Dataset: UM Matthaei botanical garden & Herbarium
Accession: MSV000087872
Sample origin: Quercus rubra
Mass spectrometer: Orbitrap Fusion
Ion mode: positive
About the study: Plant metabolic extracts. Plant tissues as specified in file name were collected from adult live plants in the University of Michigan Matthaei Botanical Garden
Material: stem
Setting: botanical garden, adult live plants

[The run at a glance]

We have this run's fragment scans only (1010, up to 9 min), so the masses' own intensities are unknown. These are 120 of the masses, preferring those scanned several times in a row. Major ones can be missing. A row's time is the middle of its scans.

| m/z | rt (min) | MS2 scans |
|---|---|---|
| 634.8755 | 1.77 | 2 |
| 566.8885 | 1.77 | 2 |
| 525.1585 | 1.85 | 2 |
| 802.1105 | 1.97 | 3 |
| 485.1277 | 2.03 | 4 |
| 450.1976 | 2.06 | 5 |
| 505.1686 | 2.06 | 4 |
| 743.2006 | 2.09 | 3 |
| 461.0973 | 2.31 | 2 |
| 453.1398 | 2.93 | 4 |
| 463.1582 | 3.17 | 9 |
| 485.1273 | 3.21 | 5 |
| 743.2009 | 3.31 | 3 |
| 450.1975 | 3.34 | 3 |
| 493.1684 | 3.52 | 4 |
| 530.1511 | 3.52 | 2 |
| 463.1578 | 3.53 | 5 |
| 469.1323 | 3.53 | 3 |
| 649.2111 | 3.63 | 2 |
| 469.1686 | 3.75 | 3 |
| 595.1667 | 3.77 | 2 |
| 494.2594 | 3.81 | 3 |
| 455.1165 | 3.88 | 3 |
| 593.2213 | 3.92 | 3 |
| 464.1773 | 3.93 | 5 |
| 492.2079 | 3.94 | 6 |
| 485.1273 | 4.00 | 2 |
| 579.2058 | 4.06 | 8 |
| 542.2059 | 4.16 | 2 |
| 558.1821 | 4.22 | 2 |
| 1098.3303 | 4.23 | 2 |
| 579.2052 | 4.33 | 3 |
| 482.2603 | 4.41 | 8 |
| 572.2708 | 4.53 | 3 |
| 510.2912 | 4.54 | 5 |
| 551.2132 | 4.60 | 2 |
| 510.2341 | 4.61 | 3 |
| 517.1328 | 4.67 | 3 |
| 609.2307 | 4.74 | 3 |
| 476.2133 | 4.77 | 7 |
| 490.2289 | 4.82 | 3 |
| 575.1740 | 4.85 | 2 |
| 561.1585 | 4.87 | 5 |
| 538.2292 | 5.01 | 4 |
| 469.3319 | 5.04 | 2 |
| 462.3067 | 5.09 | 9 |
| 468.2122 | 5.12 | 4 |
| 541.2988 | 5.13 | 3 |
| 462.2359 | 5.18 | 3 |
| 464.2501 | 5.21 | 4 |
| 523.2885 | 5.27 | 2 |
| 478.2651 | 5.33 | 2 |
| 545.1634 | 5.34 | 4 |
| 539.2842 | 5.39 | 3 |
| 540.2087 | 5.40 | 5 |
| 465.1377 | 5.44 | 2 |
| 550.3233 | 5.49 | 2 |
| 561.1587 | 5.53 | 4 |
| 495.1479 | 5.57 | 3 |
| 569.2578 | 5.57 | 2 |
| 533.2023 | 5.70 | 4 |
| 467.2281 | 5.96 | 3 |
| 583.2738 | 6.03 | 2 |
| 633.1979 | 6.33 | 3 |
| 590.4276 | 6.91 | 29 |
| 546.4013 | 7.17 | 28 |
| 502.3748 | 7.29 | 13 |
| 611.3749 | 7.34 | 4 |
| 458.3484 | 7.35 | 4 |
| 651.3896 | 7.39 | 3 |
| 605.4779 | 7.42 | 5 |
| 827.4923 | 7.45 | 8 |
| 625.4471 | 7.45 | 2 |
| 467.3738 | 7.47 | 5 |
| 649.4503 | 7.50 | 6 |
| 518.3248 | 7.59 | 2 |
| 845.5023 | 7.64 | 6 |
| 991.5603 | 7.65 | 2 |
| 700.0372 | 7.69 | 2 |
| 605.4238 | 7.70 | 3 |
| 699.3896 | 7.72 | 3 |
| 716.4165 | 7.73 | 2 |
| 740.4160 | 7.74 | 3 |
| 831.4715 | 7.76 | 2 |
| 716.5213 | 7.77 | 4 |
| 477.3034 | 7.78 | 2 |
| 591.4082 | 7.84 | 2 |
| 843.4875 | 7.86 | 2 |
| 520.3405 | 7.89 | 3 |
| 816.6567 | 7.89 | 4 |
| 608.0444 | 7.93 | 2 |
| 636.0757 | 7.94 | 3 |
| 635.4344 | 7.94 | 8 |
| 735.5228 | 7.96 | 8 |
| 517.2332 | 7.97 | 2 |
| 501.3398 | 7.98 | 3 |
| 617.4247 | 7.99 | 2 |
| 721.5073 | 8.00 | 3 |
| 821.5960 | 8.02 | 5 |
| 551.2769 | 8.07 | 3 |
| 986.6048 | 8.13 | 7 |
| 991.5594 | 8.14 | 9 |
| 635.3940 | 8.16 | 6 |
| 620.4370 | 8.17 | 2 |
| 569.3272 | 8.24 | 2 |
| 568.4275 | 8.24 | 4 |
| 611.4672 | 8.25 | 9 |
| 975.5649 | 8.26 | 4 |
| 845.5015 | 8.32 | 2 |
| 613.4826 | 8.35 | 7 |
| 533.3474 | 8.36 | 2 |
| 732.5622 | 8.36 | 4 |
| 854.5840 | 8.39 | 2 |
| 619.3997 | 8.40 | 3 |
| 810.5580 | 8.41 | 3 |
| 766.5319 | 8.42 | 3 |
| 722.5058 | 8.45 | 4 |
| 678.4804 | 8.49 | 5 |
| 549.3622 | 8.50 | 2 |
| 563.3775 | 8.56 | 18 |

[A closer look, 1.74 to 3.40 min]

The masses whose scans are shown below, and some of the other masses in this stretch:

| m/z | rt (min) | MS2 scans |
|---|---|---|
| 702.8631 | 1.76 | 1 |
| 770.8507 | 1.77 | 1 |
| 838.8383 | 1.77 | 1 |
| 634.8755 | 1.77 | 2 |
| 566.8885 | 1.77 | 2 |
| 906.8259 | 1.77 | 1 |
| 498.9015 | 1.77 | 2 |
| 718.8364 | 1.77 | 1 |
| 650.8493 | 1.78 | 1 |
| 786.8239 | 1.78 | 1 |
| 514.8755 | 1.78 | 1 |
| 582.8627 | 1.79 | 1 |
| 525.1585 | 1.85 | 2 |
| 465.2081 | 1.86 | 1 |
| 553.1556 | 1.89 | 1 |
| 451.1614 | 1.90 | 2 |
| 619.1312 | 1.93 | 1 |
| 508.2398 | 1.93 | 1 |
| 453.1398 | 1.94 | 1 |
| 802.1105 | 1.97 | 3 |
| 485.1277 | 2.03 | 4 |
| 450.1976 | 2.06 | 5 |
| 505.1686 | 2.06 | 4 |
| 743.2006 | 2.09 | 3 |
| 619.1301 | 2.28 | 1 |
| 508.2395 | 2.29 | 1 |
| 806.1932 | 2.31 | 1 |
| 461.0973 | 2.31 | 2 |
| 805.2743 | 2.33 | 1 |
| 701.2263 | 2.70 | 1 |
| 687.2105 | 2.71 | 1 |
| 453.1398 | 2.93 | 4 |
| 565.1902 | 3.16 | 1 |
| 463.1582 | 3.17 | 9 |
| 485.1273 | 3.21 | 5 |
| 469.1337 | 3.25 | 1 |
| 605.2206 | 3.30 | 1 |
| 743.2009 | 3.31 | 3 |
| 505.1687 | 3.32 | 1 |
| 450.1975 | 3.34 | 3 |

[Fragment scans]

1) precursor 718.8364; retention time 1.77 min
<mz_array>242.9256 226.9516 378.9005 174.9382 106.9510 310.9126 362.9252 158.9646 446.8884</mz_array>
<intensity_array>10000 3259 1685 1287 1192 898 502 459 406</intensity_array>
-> Probably not a sample metabolite as such: salt cluster ion, C10H10O20Na10K+. Confidence 0.83.

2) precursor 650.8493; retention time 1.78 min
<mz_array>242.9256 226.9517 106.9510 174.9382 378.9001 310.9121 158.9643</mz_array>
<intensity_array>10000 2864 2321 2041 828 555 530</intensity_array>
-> Likely inorganic or metal-containing ion. Confidence 0.80.

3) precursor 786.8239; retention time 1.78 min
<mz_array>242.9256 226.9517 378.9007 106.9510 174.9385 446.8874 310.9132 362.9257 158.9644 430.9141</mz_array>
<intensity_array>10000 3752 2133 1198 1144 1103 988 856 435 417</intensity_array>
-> Probably not a sample metabolite as such: salt cluster ion, C11H7O18F6Na9K+. Confidence 0.91.

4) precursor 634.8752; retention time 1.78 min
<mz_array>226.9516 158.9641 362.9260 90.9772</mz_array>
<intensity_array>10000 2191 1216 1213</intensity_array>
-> Likely salt cluster ion. Confidence 0.80.

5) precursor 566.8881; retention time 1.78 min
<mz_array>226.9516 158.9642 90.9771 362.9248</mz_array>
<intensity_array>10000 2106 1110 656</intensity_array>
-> Likely salt cluster ion. Confidence 0.80.

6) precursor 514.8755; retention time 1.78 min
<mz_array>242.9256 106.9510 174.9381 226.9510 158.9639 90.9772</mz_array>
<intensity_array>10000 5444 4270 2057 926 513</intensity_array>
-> Likely inorganic or metal-containing ion. Confidence 0.80.

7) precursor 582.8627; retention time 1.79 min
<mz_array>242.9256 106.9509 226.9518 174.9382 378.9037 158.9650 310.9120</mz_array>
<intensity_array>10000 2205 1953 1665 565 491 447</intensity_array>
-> Likely inorganic or metal-containing ion. Confidence 0.80.

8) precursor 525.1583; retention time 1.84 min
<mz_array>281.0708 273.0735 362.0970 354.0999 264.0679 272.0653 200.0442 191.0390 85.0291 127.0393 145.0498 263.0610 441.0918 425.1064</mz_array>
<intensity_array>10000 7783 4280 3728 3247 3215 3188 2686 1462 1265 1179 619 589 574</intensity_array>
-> Fragments with one fitting formula: 127.0393 C6H7O3+, 85.0291 C4H5O2+. Formula: undetermined. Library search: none.

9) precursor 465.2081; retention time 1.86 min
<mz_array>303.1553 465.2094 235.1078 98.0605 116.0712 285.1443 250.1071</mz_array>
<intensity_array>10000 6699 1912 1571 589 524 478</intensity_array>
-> [M+H]+ of C19H32N2O11; a weak lead is COC1=C(NC(CCC(N)=O)COC2OC(CO)C(O)C(O)C2O)CC(O)(CO)CC1=O or something close to it. Confidence 0.51.
Peaks: 98.0605: C5H8NO+; 116.0712: C5H10NO2+; 235.1078: C12H15N2O3+; 250.1071: C13H16NO4+; 285.1443: C13H21N2O5+ (loss of C6H12O6); 303.1553: C13H23N2O6+ (loss of C6H10O5); 465.2094: precursor
Possible structures for C19H32N2O11 [M+H]+ (probability): COC1=C(NC(CCC(N)=O)COC2OC(CO)C(O)C(O)C2O)CC(O)(CO)CC1=O (0.38); COC1=C(NC(CCC(N)=O)COC2C(CO)OC(O)C(O)C2O)CC(O)(CO)CC1=O (0.18); COC1=C(NC(CO)CCC(N)=O)CC(CO)(OC2C(CO)OC(O)C(O)C2O)CC1=O (0.03); something else (0.41)

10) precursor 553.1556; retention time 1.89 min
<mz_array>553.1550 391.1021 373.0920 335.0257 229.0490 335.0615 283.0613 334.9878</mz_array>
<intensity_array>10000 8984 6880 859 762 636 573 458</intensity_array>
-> Best ion formula, uncertain: C25H29O14+. Confidence 0.65.
Peaks: 229.0490: C13H9O4+; 283.0613: C16H11O5+; 334.9878: C10H7O13+; 335.0257: C11H11O12+; 335.0615: C12H15O11+; 373.0920: C19H17O8+ (loss of C6H12O6); 391.1021: C19H19O9+ (loss of C6H10O5); 553.1550: precursor

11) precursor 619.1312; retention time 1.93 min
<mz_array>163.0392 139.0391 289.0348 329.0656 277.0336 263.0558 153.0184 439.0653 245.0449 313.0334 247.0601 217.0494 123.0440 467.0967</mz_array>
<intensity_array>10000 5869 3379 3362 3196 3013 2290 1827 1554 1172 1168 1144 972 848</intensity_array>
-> C28H27O16+; most likely C28H26O16 as [M+H]+. No structure assigned. Confidence 0.93.
Peaks: 123.0440: C7H7O2+; 139.0391: C7H7O3+; 153.0184: C7H5O4+; 163.0392: C9H7O3+; 217.0494: C12H9O4+; 245.0449: C13H9O5+; 247.0601: C13H11O5+; 263.0558: C13H11O6+; 277.0336: C13H9O7+; 289.0348: C14H9O7+; 313.0334: C16H9O7+; 329.0656: C17H13O7+; 439.0653: C22H15O10+ (loss of C6H12O6); 467.0967: C24H19O10+ (loss of C4H8O6)

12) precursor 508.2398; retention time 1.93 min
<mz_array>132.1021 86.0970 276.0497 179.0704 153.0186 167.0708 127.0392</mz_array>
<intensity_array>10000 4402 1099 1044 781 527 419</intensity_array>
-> The ion is C22H38NO12+. This scan alone may not settle the call. Confidence 0.93.
Peaks: 127.0392: C6H7O3+; 153.0186: C7H5O4+; 167.0708: C9H11O3+; 179.0704: C10H11O3+; 276.0497: C13H10NO6+

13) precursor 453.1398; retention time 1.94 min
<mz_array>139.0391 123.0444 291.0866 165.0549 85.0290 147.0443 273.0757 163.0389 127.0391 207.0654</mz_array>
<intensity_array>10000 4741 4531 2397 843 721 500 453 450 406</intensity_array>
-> [M+H]+ of C21H24O11; a weak lead is Catechin 7-O-glucopyranoside, OCC1OC(Oc2cc(O)c3c(c2)OC(c2ccc(O)c(O)c2)C(O)C3)C(O)C(O)C1O or something close to it. Confidence 0.53.
Peaks: 85.0290: C4H5O2+; 123.0444: C7H7O2+; 127.0391: C6H7O3+; 139.0391: C7H7O3+; 147.0443: C9H7O2+; 163.0389: C9H7O3+; 165.0549: C9H9O3+; 207.0654: C11H11O4+; 273.0757: C15H13O5+ (loss of C6H12O6); 291.0866: C15H15O6+ (loss of C6H10O5)
Possible structures for C21H24O11 [M+H]+ (probability): Catechin 7-O-glucopyranoside, OCC1OC(Oc2cc(O)c3c(c2)OC(c2ccc(O)c(O)c2)C(O)C3)C(O)C(O)C1O (0.31); Catechin-5-O-glucoside, OCC1OC(Oc2cc(O)cc3c2CC(O)C(c2ccc(O)c(O)c2)O3)C(O)C(O)C1O (0.17); Catechin 4'-O-glucopyranoside, OCC1OC(Oc2ccc(C3Oc4cc(O)cc(O)c4CC3O)cc2O)C(O)C(O)C1O (0.07); Catechin 3'-glucoside, OCC1OC(Oc2cc(C3Oc4cc(O)cc(O)c4CC3O)ccc2O)C(O)C(O)C1O (0.05); something else (0.40)

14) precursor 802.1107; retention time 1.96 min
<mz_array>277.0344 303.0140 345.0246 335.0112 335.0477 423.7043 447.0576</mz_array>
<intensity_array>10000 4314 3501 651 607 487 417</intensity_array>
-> C34H28NO22+; most likely C34H24O22 as [M+NH4]+. No structure assigned. Confidence 0.97.
Peaks: 277.0344: C13H9O7+; 335.0477: C8H15O14+; 345.0246: C16H9O9+; 447.0576: C20H15O12+

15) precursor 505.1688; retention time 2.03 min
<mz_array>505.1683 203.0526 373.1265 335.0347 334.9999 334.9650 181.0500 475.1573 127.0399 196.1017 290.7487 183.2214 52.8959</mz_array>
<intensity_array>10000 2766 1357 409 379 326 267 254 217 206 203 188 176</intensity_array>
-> Best ion formula, uncertain: C23H30NaO11+. Confidence 0.77.
Peaks: 127.0399: C6H7O3+; 181.0500: C9H9O4+; 203.0526: C6H12NaO6+; 334.9999: C12H8NaO10+ (loss of C11H22O); 373.1265: C18H22NaO7+ (loss of C5H8O4); 475.1573: C22H28NaO10+ (loss of CH2O); 505.1683: precursor

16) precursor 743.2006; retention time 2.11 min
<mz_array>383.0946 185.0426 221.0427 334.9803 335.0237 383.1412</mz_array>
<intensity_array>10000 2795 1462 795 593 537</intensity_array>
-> Best ion formula, uncertain: C30H40NaO20+. Confidence 0.90.
Peaks: 185.0426: C6H10NaO5+; 221.0427: C9H10NaO5+; 383.0946: C15H20NaO10+

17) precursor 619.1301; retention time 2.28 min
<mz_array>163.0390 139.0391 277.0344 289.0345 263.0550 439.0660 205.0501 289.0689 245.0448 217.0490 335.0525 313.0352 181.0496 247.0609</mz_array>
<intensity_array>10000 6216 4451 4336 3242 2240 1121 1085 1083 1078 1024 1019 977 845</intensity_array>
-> C28H27O16+; most likely C28H26O16 as [M+H]+. No structure assigned. Confidence 0.95.
Peaks: 139.0391: C7H7O3+; 163.0390: C9H7O3+; 181.0496: C9H9O4+; 205.0501: C11H9O4+; 217.0490: C12H9O4+; 245.0448: C13H9O5+; 247.0609: C13H11O5+; 263.0550: C13H11O6+; 277.0344: C13H9O7+; 289.0345: C14H9O7+; 313.0352: C16H9O7+; 439.0660: C22H15O10+ (loss of C6H12O6)

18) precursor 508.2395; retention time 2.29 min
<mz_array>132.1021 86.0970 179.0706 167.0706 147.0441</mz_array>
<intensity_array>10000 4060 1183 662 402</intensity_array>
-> Ranked ion formulas (unconfirmed): C22H38NO12+ 0.69. Assuming C22H38NO12+: assigned ions: 179.0706 C10H11O3+, 167.0706 C9H11O3+, 147.0441 C9H7O2+. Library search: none.

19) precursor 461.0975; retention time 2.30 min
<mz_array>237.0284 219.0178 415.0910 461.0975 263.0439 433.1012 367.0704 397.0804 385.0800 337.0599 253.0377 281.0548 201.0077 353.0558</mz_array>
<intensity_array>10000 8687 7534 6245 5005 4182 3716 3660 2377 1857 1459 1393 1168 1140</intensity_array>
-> Likely metal adduct ion. Confidence 0.84.

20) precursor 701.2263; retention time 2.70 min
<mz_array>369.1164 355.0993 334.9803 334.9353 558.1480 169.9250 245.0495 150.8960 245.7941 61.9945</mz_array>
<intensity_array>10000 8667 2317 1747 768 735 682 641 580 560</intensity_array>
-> Ranked ion formulas (unconfirmed): C26H41N2O20+ 0.09. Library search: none.

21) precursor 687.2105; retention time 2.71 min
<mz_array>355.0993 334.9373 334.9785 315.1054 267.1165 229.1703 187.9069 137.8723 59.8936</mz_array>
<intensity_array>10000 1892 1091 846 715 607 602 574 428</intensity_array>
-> Ranked ion formulas (unconfirmed): C25H39N2O20+ 0.11. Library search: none.

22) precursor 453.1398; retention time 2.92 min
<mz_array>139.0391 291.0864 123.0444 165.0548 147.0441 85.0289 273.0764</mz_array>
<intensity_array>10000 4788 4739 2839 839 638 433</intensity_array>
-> [M+H]+ of C21H24O11; a weak lead is Catechin 7-O-glucopyranoside, OCC1OC(Oc2cc(O)c3c(c2)OC(c2ccc(O)c(O)c2)C(O)C3)C(O)C(O)C1O or something close to it. Confidence 0.53.
Peaks: 85.0289: C4H5O2+; 123.0444: C7H7O2+; 139.0391: C7H7O3+; 147.0441: C9H7O2+; 165.0548: C9H9O3+; 273.0764: C15H13O5+ (loss of C6H12O6); 291.0864: C15H15O6+ (loss of C6H10O5)
Possible structures for C21H24O11 [M+H]+ (probability): Catechin 7-O-glucopyranoside, OCC1OC(Oc2cc(O)c3c(c2)OC(c2ccc(O)c(O)c2)C(O)C3)C(O)C(O)C1O (0.41); Catechin-5-O-glucoside, OCC1OC(Oc2cc(O)cc3c2CC(O)C(c2ccc(O)c(O)c2)O3)C(O)C(O)C1O (0.17); Catechin 4'-O-glucopyranoside, OCC1OC(Oc2ccc(C3Oc4cc(O)cc(O)c4CC3O)cc2O)C(O)C(O)C1O (0.07); Catechin 3'-glucoside, OCC1OC(Oc2cc(C3Oc4cc(O)cc(O)c4CC3O)ccc2O)C(O)C(O)C1O (0.05); something else (0.30)

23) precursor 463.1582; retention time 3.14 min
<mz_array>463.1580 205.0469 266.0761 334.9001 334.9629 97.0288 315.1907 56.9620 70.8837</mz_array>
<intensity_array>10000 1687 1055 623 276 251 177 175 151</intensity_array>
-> C21H28NaO10+; most likely C21H28O10 as [M+Na]+. No structure assigned. Confidence 0.92.
Peaks: 97.0288: C5H5O2+; 205.0469: C9H10NaO4+; 266.0761: C11H15NaO6+•; 463.1580: precursor
Possible structures for C21H28O10 [M+Na]+ (probability): COc1cc(C(O)C(CO)Oc2c(OC)cc(C(O)C(O)CO)cc2OC)ccc1O (0.39); something else (0.61)

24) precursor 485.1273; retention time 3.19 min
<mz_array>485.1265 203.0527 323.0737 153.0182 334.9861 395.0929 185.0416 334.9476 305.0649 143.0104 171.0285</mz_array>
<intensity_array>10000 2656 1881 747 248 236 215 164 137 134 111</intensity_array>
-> [M+Na]+ of C19H26O13: O=C(OCC1OC(OC2(CO)OC(CO)C(O)C2O)C(O)C(O)C1O)c1ccc(O)cc1, or an isomer much like it. Confidence 0.90.
Peaks: 143.0104: C7H4NaO2+; 153.0182: C7H5O4+; 171.0285: C7H7O5+; 185.0416: C6H10NaO5+; 203.0527: C6H12NaO6+; 305.0649: C13H14NaO7+ (loss of C6H12O6); 323.0737: C13H16NaO8+ (loss of C6H10O5); 334.9861: C8H8NaO13+ (loss of C11H18); 485.1265: precursor

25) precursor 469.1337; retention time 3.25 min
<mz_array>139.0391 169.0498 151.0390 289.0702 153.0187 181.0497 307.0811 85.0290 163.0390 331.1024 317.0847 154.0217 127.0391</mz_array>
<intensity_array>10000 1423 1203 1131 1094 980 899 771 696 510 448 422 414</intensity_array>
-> C21H25O12+; most likely C21H24O12 as [M+H]+. No structure assigned. Confidence 0.97.
Peaks: 85.0290: C4H5O2+; 127.0391: C6H7O3+; 139.0391: C7H7O3+; 151.0390: C8H7O3+; 153.0187: C7H5O4+; 163.0390: C9H7O3+; 169.0498: C8H9O4+; 181.0497: C9H9O4+; 289.0702: C15H13O6+ (loss of C6H12O6); 307.0811: C15H15O7+ (loss of C6H10O5); 331.1024: C14H19O9+ (loss of C7H6O3)

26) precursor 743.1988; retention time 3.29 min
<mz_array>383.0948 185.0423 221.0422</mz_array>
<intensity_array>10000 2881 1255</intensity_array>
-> Best ion formula, uncertain: C30H40NaO20+. Confidence 0.90.
Peaks: 185.0423: C6H10NaO5+; 221.0422: C9H10NaO5+; 383.0948: C15H20NaO10+

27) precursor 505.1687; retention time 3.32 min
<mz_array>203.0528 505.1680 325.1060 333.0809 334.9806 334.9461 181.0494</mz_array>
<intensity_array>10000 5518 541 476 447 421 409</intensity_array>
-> [M+Na]+ of C23H30O11; a weak lead is Hovetrichoside A, COc1cc(C(CO)C(OC2OC(CO)C(O)C(O)C2O)c2ccc(O)c(OC)c2)ccc1O or something close to it. Confidence 0.59.
Peaks: 181.0494: C9H9O4+; 203.0528: C6H12NaO6+; 325.1060: C17H18NaO5+ (loss of C6H12O6); 505.1680: precursor

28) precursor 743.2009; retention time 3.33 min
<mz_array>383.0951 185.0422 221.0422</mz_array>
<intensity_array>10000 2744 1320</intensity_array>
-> Best ion formula, uncertain: C30H40NaO20+. Confidence 0.90.
Peaks: 185.0422: C6H10NaO5+; 221.0422: C9H10NaO5+; 383.0951: C15H20NaO10+

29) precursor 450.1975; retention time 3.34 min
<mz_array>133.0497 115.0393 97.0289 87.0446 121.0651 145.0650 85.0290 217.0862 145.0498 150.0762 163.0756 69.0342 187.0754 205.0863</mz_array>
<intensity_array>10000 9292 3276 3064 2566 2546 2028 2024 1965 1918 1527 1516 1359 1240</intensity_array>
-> [M+NH4]+ of C19H28O11: osmanthuside H, OCC1(O)COC(OCC2OC(OCCc3ccc(O)cc3)C(O)C(O)C2O)C1O, or an isomer much like it. Confidence 0.92.
Peaks: 69.0342: C4H5O+; 85.0290: C4H5O2+; 87.0446: C4H7O2+; 97.0289: C5H5O2+; 115.0393: C5H7O3+; 121.0651: C8H9O+; 133.0497: C5H9O4+; 145.0498: C6H9O4+; 145.0650: C10H9O+; 150.0762: C5H12NO4+; 163.0756: C10H11O2+; 187.0754: C12H11O2+; 205.0863: C12H13O3+; 217.0862: C13H13O3+

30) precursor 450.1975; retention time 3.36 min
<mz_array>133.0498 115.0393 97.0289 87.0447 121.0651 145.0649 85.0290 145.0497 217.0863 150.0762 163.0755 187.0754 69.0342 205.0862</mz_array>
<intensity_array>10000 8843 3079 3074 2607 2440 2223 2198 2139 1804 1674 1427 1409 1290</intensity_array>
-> Putatively osmanthuside H (C19H28O11, [M+NH4]+): OCC1(O)COC(OCC2OC(OCCc3ccc(O)cc3)C(O)C(O)C2O)C1O The spectrum does not separate it from Darendoside A (OCC1OC(OCCc2ccc(O)cc2)C(OC2OCC(O)(CO)C2O)C(O)C1O).
Peaks: 69.0342: C4H5O+; 85.0290: C4H5O2+; 87.0447: C4H7O2+; 97.0289: C5H5O2+; 115.0393: C5H7O3+; 121.0651: C8H9O+; 133.0498: C5H9O4+; 145.0497: C6H9O4+; 145.0649: C10H9O+; 150.0762: C5H12NO4+; 163.0755: C10H11O2+; 187.0754: C12H11O2+; 205.0862: C12H13O3+; 217.0863: C13H13O3+

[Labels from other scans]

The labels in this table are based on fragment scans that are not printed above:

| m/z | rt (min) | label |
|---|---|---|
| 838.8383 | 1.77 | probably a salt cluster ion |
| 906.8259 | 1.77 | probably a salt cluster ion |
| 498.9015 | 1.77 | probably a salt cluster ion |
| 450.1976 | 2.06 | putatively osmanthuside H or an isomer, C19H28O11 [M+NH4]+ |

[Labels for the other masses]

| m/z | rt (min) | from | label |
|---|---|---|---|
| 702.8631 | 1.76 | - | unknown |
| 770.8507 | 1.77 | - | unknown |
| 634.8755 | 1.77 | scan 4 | probably a salt cluster ion |
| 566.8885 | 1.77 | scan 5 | probably a salt cluster ion |
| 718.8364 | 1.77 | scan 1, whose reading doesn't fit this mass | unknown |
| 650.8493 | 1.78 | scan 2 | probably an inorganic or metal-containing ion |
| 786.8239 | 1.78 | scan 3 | probably a salt cluster ion |
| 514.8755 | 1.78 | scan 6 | probably an inorganic or metal-containing ion |
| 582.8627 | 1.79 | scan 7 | probably an inorganic or metal-containing ion |
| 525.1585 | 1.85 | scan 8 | unknown |
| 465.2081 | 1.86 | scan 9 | tentatively COC1=C(NC(CCC(N)=O)COC2OC(CO)C(O)C(O)C2O)CC(O)(CO)CC1=O or an isomer, C19H32N2O11 [M+H]+ |
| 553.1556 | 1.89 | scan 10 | tentatively C25H29O14+ |
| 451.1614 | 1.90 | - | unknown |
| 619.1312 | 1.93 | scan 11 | probably C28H26O16 [M+H]+ |
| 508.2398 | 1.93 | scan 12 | probably C22H38NO12+ |
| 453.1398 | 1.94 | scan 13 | tentatively Catechin 7-O-glucopyranoside or an isomer, C21H24O11 [M+H]+ |
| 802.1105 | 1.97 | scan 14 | probably C34H24O22 [M+NH4]+ |
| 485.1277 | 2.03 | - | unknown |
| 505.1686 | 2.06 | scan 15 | tentatively C23H30NaO11+ |
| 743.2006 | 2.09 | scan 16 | tentatively C30H40NaO20+ |
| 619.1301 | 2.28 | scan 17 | probably C28H26O16 [M+H]+ |
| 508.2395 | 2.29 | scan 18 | unknown |
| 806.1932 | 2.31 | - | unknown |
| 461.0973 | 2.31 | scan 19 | probably a metal adduct ion |
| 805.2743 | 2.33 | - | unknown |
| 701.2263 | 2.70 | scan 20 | unknown |
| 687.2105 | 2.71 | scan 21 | unknown |
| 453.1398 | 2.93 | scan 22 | tentatively Catechin 7-O-glucopyranoside or an isomer, C21H24O11 [M+H]+ |
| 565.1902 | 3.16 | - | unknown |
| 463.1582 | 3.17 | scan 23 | probably C21H28O10 [M+Na]+ |
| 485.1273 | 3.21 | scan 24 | O=C(OCC1OC(OC2(CO)OC(CO)C(O)C2O)C(O)C(O)C1O)c1ccc(O)cc1 or an isomer, C19H26O13 [M+Na]+ |
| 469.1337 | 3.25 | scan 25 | probably C21H24O12 [M+H]+ |
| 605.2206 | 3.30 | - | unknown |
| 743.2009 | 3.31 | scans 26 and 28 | tentatively C30H40NaO20+ |
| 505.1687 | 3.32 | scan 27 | tentatively Hovetrichoside A or an isomer, C23H30O11 [M+Na]+ |
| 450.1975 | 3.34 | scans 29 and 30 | osmanthuside H or an isomer, C19H28O11 [M+NH4]+ |